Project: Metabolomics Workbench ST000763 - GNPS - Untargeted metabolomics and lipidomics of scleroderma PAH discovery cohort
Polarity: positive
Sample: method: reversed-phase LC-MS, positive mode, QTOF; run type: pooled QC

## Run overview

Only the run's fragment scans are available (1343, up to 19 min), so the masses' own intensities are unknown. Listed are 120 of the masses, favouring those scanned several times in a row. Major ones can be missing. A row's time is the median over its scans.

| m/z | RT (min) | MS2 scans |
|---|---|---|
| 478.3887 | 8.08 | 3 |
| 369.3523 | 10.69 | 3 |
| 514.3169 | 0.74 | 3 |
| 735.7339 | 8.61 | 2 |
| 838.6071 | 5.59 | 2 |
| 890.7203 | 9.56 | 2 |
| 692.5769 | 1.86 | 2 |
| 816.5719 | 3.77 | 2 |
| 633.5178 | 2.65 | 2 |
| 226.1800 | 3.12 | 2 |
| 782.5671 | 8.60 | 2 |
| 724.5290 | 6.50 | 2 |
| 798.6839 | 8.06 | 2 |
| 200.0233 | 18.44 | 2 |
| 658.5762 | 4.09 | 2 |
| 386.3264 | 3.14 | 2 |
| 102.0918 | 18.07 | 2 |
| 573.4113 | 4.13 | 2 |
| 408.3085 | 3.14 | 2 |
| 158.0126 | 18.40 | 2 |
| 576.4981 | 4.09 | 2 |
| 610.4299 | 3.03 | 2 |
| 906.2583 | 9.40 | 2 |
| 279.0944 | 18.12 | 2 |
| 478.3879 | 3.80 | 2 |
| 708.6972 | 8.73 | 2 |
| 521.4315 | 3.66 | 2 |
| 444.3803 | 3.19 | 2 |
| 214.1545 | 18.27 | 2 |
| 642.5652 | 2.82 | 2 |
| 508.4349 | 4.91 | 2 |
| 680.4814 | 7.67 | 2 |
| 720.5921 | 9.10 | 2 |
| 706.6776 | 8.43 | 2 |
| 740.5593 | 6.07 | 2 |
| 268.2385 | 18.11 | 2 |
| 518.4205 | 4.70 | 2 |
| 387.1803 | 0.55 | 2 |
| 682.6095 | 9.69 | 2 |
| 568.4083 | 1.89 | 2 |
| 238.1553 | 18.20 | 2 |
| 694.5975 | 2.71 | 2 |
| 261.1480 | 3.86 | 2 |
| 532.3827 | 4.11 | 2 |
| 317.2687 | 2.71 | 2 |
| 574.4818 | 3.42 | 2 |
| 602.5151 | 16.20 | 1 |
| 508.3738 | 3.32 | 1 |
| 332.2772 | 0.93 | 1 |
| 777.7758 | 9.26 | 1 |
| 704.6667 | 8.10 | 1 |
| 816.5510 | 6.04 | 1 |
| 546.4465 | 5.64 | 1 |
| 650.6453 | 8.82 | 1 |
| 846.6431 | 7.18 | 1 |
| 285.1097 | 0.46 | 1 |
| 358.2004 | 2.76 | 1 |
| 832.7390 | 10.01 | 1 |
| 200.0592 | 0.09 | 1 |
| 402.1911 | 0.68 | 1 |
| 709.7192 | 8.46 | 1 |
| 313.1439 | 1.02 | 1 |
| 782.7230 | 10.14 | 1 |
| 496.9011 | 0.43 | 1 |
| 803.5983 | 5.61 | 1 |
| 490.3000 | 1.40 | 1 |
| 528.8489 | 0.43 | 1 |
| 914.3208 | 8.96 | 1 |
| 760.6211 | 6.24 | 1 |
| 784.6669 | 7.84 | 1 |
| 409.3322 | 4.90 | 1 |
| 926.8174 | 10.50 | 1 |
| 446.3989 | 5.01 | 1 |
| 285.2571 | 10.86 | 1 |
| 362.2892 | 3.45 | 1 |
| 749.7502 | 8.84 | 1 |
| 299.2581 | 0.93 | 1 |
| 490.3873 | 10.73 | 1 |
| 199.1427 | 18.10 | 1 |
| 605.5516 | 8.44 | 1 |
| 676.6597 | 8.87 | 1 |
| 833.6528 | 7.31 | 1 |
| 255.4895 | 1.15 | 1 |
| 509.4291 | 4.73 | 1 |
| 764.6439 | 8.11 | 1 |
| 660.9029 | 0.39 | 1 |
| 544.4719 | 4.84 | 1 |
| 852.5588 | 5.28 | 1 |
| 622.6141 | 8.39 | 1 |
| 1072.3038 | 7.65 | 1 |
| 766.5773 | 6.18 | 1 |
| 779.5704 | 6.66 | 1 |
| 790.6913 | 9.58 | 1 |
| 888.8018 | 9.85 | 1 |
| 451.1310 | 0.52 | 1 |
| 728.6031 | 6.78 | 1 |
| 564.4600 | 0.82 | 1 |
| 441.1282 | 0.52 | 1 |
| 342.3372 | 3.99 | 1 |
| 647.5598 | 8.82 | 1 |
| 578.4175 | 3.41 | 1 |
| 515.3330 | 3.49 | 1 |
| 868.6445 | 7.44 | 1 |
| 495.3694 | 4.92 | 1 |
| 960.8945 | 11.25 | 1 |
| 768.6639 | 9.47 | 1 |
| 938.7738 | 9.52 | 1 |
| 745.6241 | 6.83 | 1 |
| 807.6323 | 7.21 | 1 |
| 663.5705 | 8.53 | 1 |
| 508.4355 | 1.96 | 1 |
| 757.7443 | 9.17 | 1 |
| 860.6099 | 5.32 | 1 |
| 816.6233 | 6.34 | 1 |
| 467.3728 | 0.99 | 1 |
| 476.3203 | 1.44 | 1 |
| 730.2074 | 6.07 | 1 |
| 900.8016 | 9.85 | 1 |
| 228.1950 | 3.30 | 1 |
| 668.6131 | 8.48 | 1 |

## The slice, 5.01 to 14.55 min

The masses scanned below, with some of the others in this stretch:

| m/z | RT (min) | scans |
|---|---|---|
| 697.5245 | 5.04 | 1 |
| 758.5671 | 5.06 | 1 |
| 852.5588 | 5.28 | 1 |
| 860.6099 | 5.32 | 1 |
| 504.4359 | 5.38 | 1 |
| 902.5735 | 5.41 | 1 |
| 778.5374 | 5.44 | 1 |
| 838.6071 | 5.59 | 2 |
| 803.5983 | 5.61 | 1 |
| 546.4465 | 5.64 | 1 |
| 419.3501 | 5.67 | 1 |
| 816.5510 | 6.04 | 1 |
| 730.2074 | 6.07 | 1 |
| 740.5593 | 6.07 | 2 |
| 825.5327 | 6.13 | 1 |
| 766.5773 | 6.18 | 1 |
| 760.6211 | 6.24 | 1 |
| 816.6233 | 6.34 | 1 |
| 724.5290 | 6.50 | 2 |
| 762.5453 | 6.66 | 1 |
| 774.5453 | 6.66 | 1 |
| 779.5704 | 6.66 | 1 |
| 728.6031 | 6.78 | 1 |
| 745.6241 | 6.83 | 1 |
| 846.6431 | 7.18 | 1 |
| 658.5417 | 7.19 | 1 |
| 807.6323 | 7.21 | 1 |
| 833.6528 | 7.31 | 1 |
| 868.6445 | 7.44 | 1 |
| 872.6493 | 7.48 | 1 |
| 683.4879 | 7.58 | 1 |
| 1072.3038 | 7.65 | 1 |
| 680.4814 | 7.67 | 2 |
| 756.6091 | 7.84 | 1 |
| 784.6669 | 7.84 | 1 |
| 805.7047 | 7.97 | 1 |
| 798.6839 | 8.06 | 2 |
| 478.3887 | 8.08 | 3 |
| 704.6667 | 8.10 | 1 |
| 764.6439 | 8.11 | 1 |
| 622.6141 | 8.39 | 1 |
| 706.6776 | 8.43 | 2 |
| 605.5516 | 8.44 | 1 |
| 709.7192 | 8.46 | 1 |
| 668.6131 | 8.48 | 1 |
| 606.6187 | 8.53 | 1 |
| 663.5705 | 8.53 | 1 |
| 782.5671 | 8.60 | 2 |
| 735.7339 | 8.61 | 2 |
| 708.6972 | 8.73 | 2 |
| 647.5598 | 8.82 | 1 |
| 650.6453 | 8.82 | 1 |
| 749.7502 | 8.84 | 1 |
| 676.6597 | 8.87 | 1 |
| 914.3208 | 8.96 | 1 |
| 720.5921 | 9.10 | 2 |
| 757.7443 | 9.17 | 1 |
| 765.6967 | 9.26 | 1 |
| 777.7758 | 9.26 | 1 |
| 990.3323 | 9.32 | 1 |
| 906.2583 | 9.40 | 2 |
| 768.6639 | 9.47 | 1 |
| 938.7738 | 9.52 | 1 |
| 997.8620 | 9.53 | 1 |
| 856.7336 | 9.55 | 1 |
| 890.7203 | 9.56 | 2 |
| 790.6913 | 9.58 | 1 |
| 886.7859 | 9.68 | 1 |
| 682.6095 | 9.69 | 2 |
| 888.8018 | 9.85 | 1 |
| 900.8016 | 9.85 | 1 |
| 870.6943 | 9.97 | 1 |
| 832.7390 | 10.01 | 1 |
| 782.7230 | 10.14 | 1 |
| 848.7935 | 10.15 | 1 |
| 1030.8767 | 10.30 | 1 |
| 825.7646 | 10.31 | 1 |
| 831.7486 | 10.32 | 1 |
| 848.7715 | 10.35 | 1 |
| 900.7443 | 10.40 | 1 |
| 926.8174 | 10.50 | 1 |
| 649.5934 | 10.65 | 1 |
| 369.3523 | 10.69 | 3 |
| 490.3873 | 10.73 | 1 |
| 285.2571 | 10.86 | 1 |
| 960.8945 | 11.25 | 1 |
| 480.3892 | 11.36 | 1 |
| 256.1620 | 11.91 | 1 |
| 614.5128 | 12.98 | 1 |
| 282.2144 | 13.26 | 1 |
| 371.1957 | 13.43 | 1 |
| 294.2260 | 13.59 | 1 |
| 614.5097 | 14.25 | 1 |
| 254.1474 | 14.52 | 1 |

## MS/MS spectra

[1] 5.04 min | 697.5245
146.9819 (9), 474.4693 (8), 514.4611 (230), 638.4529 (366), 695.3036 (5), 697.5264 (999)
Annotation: Lipid SM 32:1;O2 (C37H75N2O6P, [M+Na]+); chains and positions are not fixed. (p = 0.96).
Peak formulas, by exact mass: 638.4529: C34H66NNaO6P+; 697.5264: precursor

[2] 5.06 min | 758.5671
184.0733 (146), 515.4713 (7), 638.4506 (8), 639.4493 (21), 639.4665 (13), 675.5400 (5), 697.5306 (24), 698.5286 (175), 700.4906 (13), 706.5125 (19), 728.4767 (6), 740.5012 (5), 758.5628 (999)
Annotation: [M+H]+ of PC 34:2, C42H80NO8P (rule-based lipid annotation).
Peak formulas, by exact mass: 184.0733: C5H15NO4P+; 698.5286: C40H75O7P+•; 700.4906: C38H71NO8P+

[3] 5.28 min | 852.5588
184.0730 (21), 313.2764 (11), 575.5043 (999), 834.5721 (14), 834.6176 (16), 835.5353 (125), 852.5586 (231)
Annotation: Lipid: PI 34:2 (C43H79O13P, [M+NH4]+).
Peak formulas, by exact mass: 575.5043: C37H67O4+; 835.5353: C43H80O13P+; 852.5586: precursor

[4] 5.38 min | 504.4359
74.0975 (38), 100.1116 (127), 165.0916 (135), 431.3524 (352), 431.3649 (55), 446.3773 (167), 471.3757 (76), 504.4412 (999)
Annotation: Tentatively the lipid Cer 30:1;O2 (C30H59NO3, [M+Na]+). This ion alone may not settle the call. (p = 0.52).
Peak formulas, by exact mass: 74.0975: C4H12N+; 100.1116: C6H14N+; 165.0916: C10H13O2+; 431.3524: C26H48NaO3+; 504.4412: precursor

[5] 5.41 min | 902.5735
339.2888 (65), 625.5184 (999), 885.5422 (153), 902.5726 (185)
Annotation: Likely formula C47H81O13P ([M+NH4]+, ion C47H85NO13P+). (p = 1.00). Class: Glycerophospholipids.
Peak formulas, by exact mass: 339.2888: C21H39O3+; 902.5726: precursor

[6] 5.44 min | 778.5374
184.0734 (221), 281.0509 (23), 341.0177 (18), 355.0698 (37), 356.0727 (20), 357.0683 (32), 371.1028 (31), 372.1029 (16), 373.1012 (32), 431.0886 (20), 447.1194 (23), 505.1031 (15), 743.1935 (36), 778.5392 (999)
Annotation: Fragments are those of a phosphatidylcholine. Mass fits PC 36:6, C44H76NO8P, as [M+H]+. Only the total of carbons and double bonds is known.
Peak formulas, by exact mass: 184.0734: C5H15NO4P+; 778.5392: precursor

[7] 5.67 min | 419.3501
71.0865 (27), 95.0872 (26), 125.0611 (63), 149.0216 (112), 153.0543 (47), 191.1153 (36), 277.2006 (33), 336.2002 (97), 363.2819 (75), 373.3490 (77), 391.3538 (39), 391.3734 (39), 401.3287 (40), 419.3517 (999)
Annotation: Fragments with one fitting formula: 125.0611 C7H9O2+, 71.0865 C5H11+.

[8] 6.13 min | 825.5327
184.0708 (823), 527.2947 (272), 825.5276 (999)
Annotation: Tentatively the lipid PS 38:6 (C44H74NO10P, [M+NH4]+). This scan alone may not settle the call. (p = 0.66)

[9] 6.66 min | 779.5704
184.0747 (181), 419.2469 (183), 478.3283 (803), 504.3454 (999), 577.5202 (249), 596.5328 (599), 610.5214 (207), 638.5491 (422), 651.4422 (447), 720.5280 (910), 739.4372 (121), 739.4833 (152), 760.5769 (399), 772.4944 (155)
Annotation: Tentative composition C44H80N2O7P+. This ion alone may not settle the call. (p = 0.73).
Peak formulas, by exact mass: 184.0747: C5H15NO4P+; 478.3283: C24H49NO6P+; 504.3454: C26H51NO6P+; 651.4422: C37H64O7P+

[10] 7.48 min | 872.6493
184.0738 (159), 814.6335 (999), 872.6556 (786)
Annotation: The ion is C50H92NNaO7P+. This scan alone may not settle the call. Much of the strong signal is not assigned to this ion.

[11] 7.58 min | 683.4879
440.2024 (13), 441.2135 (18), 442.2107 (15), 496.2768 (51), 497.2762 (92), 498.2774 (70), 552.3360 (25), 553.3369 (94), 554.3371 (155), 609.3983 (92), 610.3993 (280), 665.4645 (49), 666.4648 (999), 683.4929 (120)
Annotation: Losses from the precursor: NH3 to 666.4648.

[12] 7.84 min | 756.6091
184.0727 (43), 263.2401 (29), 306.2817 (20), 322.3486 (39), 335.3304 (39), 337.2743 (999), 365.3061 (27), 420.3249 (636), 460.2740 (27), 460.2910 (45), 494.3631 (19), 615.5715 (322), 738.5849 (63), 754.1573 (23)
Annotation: Ranked ion formulas (unconfirmed): C47H82NO6+, score 0.17.

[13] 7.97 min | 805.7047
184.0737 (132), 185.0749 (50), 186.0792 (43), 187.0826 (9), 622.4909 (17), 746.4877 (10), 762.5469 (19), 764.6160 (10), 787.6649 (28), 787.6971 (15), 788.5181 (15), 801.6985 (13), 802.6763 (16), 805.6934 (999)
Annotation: Losses from the precursor: H2O to 787.6971.

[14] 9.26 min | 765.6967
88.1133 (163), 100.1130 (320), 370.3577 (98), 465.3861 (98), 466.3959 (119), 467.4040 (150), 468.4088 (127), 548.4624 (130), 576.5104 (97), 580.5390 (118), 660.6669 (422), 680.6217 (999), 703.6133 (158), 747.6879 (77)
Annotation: Fragments with one fitting formula: 100.1130 C6H14N+, 88.1133 C5H14N+.

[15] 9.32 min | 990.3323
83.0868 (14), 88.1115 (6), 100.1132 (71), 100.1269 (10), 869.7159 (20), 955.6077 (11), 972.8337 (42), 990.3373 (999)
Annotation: Fragments with one fitting formula: 100.1132 C6H14N+, 88.1115 C5H14N+, 83.0868 C6H11+.

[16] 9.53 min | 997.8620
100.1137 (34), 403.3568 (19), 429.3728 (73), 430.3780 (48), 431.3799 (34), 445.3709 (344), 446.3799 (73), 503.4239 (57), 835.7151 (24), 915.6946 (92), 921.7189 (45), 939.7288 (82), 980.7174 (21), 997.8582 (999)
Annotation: Tentative composition C59H116N2O7P+. The selected precursor is its M+2 isotope peak. (p = 0.53)

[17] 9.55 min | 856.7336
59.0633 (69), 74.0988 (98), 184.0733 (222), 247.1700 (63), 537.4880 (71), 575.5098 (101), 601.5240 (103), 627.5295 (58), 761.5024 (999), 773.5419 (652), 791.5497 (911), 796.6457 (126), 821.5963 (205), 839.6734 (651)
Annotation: Tentative composition C54H96NO6+. The selected precursor is its M+2 isotope peak.

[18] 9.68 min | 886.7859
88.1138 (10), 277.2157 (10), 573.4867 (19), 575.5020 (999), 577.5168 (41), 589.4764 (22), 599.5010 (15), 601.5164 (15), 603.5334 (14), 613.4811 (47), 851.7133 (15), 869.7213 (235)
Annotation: Likely formula C56H100O6 ([M+NH4]+, ion C56H104NO6+). (p = 0.89). Class: Glycerolipids. This scan alone may not settle the call.
Peak formulas, by exact mass: 575.5020: C37H67O4+

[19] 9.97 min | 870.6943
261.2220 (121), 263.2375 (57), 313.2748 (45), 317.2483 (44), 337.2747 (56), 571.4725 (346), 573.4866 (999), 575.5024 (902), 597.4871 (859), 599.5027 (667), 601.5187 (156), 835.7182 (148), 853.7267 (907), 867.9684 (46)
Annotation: Tentative composition C52H97KNO6+. This ion alone may not settle the call. (p = 0.89).
Peak formulas, by exact mass: 261.2220: C18H29O+; 263.2375: C18H31O+; 313.2748: C19H37O3+; 317.2483: C21H33O2+; 337.2747: C21H37O3+; 571.4725: C37H63O4+; 573.4866: C37H65O4+; 575.5024: C37H67O4+; 597.4871: C34H70KO5+; 599.5027: C39H67O4+; 601.5187: C39H69O4+

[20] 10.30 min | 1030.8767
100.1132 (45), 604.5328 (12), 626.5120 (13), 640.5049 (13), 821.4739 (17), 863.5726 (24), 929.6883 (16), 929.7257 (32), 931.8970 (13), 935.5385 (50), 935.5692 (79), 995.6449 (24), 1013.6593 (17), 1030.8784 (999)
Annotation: Tentative composition C67H116NO6+. This scan alone may not settle the call.

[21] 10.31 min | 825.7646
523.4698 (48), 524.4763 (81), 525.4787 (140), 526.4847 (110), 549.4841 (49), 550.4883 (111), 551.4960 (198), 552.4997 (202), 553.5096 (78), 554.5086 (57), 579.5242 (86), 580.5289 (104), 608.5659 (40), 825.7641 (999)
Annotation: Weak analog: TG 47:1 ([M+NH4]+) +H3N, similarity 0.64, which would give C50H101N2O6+.

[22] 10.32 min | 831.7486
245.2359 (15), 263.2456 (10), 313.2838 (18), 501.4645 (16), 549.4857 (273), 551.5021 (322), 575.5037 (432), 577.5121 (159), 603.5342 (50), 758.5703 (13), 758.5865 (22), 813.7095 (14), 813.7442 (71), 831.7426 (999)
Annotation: Tentative composition C53H99O6+. This ion alone may not settle the call. (p = 0.69).
Peak formulas, by exact mass: 551.5021: C35H67O4+; 575.5037: C37H67O4+; 603.5342: C39H71O4+; 831.7426: precursor

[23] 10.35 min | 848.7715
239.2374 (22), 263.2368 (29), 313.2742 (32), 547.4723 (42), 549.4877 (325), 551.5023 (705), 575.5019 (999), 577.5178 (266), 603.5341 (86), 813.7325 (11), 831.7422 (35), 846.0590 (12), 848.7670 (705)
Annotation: Level 3: TG 50:2 | C53H98O6 | [M+NH4]+. Only the total of carbons and double bonds is known.
Peak formulas, by exact mass: 547.4723: C35H63O4+; 549.4877: C35H65O4+; 551.5023: C35H67O4+; 575.5019: C37H67O4+; 577.5178: C37H69O4+; 603.5341: C39H71O4+; 848.7670: precursor

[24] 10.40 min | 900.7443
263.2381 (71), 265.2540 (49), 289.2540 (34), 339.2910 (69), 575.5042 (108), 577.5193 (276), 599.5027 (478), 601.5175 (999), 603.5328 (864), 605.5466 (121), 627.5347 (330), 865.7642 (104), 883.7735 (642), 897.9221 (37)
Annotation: Tentative composition C54H103KNO6+. This ion alone may not settle the call. (p = 0.70).
Peak formulas, by exact mass: 263.2381: C18H31O+; 265.2540: C18H33O+; 339.2910: C21H39O3+; 575.5042: C37H67O4+; 577.5193: C37H69O4+; 601.5175: C39H69O4+; 603.5328: C39H71O4+; 605.5466: C41H74K+

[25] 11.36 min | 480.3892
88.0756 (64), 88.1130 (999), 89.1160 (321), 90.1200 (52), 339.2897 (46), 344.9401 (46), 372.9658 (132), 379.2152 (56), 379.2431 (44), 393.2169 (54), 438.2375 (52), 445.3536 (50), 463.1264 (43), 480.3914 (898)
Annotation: Fragments with one fitting formula: 88.1130 C5H14N+, 88.0756 C4H10NO+.

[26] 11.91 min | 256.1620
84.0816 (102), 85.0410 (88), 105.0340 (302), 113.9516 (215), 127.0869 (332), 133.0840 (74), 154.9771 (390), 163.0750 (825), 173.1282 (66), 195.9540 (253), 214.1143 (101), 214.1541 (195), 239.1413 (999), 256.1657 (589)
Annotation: Fragments with one fitting formula: 84.0816 C5H10N+.

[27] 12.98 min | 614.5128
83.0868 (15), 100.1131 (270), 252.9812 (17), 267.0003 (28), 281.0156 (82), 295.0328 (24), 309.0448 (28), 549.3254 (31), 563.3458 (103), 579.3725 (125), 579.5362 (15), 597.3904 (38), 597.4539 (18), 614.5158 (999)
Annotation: Fragments with one fitting formula: 100.1131 C6H14N+, 83.0868 C6H11+.

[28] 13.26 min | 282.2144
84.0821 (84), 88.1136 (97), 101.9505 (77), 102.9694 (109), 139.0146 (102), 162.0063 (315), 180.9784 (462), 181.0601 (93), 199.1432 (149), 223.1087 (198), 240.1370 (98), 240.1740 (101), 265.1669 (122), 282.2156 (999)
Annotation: No annotation.

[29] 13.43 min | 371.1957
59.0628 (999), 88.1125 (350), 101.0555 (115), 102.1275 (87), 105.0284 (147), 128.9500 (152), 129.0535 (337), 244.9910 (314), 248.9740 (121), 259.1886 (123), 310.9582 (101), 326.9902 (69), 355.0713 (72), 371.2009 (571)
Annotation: Fragments with one fitting formula: 102.1275 C6H16N+, 88.1125 C5H14N+.

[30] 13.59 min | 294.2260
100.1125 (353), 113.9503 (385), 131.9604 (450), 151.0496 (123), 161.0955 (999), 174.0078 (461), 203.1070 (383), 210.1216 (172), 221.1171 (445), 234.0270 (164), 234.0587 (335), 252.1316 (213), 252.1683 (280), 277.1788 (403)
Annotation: Fragments with one fitting formula: 100.1125 C6H14N+.

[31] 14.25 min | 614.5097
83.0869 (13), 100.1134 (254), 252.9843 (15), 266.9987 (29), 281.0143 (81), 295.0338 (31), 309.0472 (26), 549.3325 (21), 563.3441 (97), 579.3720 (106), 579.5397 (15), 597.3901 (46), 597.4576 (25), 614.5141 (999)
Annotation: Fragments with one fitting formula: 100.1134 C6H14N+, 83.0869 C6H11+.

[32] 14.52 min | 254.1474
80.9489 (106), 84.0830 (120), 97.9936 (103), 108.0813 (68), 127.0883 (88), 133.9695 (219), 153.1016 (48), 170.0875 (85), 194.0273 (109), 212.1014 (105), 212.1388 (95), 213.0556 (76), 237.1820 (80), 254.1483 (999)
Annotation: Losses from the precursor: C3H6 to 212.1014.

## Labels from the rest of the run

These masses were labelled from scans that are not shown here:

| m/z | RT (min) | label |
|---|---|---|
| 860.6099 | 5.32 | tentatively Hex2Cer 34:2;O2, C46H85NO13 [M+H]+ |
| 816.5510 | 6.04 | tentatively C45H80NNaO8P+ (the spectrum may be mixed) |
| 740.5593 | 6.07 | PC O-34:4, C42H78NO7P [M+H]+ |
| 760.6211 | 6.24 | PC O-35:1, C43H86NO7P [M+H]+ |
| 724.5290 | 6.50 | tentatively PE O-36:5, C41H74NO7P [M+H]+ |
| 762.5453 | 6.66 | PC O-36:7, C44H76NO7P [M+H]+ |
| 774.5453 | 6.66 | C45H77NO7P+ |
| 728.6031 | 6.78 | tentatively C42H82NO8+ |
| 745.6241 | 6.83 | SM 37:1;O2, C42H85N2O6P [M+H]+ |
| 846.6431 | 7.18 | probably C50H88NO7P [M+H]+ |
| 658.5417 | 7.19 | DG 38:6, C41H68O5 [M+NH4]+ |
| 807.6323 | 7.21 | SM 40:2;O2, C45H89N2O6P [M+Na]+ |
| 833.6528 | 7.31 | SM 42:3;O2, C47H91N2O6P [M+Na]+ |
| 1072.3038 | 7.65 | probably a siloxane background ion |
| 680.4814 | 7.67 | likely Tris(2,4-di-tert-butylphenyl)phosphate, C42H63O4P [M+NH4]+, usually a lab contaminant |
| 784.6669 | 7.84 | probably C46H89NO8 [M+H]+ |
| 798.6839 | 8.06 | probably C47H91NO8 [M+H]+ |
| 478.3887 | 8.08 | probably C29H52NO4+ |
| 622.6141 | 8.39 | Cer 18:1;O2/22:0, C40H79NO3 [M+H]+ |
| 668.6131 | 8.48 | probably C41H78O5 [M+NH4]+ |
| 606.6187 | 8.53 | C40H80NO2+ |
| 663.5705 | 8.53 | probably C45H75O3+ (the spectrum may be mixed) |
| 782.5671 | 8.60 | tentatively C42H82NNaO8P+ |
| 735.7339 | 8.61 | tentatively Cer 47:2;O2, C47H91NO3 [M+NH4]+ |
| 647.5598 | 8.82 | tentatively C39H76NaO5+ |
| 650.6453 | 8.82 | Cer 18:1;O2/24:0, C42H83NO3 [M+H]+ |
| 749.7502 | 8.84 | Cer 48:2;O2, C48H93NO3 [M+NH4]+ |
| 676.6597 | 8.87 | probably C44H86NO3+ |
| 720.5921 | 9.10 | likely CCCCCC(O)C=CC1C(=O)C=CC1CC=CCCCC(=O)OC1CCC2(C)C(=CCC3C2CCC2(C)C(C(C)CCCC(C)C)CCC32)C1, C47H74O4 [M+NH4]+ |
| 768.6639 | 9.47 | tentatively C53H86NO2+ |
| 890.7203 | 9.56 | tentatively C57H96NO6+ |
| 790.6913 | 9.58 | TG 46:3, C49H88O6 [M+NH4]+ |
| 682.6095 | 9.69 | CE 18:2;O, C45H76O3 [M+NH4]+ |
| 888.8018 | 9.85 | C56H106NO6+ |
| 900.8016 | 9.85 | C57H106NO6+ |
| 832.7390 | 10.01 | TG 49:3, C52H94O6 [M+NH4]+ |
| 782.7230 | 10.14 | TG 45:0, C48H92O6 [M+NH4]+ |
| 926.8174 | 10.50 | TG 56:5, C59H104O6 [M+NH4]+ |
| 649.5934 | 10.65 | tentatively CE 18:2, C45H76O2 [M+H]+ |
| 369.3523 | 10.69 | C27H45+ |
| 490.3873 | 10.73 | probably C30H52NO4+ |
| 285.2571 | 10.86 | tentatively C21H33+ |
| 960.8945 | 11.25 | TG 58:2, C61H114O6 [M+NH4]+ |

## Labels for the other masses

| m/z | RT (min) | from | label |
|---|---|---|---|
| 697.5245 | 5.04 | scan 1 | SM 32:1;O2, C37H75N2O6P [M+Na]+ |
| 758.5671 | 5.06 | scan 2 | PC 34:2, C42H80NO8P [M+H]+ |
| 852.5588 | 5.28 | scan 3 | PI 34:2, C43H79O13P [M+NH4]+ |
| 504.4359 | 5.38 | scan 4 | tentatively Cer 30:1;O2, C30H59NO3 [M+Na]+ |
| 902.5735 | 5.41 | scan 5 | probably C47H81O13P [M+NH4]+ |
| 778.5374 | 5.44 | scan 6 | PC 36:6, C44H76NO8P [M+H]+ |
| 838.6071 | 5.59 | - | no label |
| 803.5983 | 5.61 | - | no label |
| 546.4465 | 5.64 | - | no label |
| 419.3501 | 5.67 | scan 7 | no label |
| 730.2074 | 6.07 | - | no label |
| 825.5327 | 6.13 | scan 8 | tentatively PS 38:6, C44H74NO10P [M+NH4]+ |
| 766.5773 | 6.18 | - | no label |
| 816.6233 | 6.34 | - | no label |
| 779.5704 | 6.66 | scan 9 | tentatively C44H80N2O7P+ |
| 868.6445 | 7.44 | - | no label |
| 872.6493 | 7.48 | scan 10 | probably C50H92NNaO7P+ (the spectrum may be mixed) |
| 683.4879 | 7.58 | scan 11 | no label |
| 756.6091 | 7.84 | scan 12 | no label |
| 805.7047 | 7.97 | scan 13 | no label |
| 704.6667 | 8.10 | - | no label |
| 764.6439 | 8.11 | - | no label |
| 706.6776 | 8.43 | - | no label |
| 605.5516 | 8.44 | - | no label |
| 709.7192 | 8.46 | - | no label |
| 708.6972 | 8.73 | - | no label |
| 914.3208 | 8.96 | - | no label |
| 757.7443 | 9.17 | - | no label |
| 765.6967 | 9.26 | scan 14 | no label |
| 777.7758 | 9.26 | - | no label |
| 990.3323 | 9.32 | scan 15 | no label |
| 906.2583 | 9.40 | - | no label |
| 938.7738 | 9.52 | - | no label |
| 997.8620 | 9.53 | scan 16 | perhaps an isotope peak of C59H116N2O7P+ |
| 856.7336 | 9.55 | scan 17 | perhaps an isotope peak of C54H96NO6+ |
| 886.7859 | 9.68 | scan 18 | probably C56H100O6 [M+NH4]+ |
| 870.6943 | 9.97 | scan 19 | tentatively C52H97KNO6+ |
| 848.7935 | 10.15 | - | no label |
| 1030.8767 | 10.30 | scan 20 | tentatively C67H116NO6+ |
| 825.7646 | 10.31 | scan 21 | no label |
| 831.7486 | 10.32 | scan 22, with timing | probably [M+H]+ of the molecule that gives 848.7715 (TG 50:2) |
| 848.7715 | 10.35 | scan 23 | TG 50:2, C53H98O6 [M+NH4]+ |
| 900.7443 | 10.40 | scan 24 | tentatively C54H103KNO6+ |
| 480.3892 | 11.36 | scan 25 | no label |
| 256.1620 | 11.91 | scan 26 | no label |
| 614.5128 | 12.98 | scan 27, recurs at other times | no label (perhaps background, or a peak's tail) |
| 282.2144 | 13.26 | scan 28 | no label |
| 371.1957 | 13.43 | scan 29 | no label |
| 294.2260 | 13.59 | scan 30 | no label |
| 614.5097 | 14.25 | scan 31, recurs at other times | no label (perhaps background, or a peak's tail) |
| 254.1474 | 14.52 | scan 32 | no label |

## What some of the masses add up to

- At 10.35 min, 2 masses probably come from one molecule, TG 50:2 (C53H98O6): 848.7715 [M+NH4]+ and 831.7486 [M+H]+.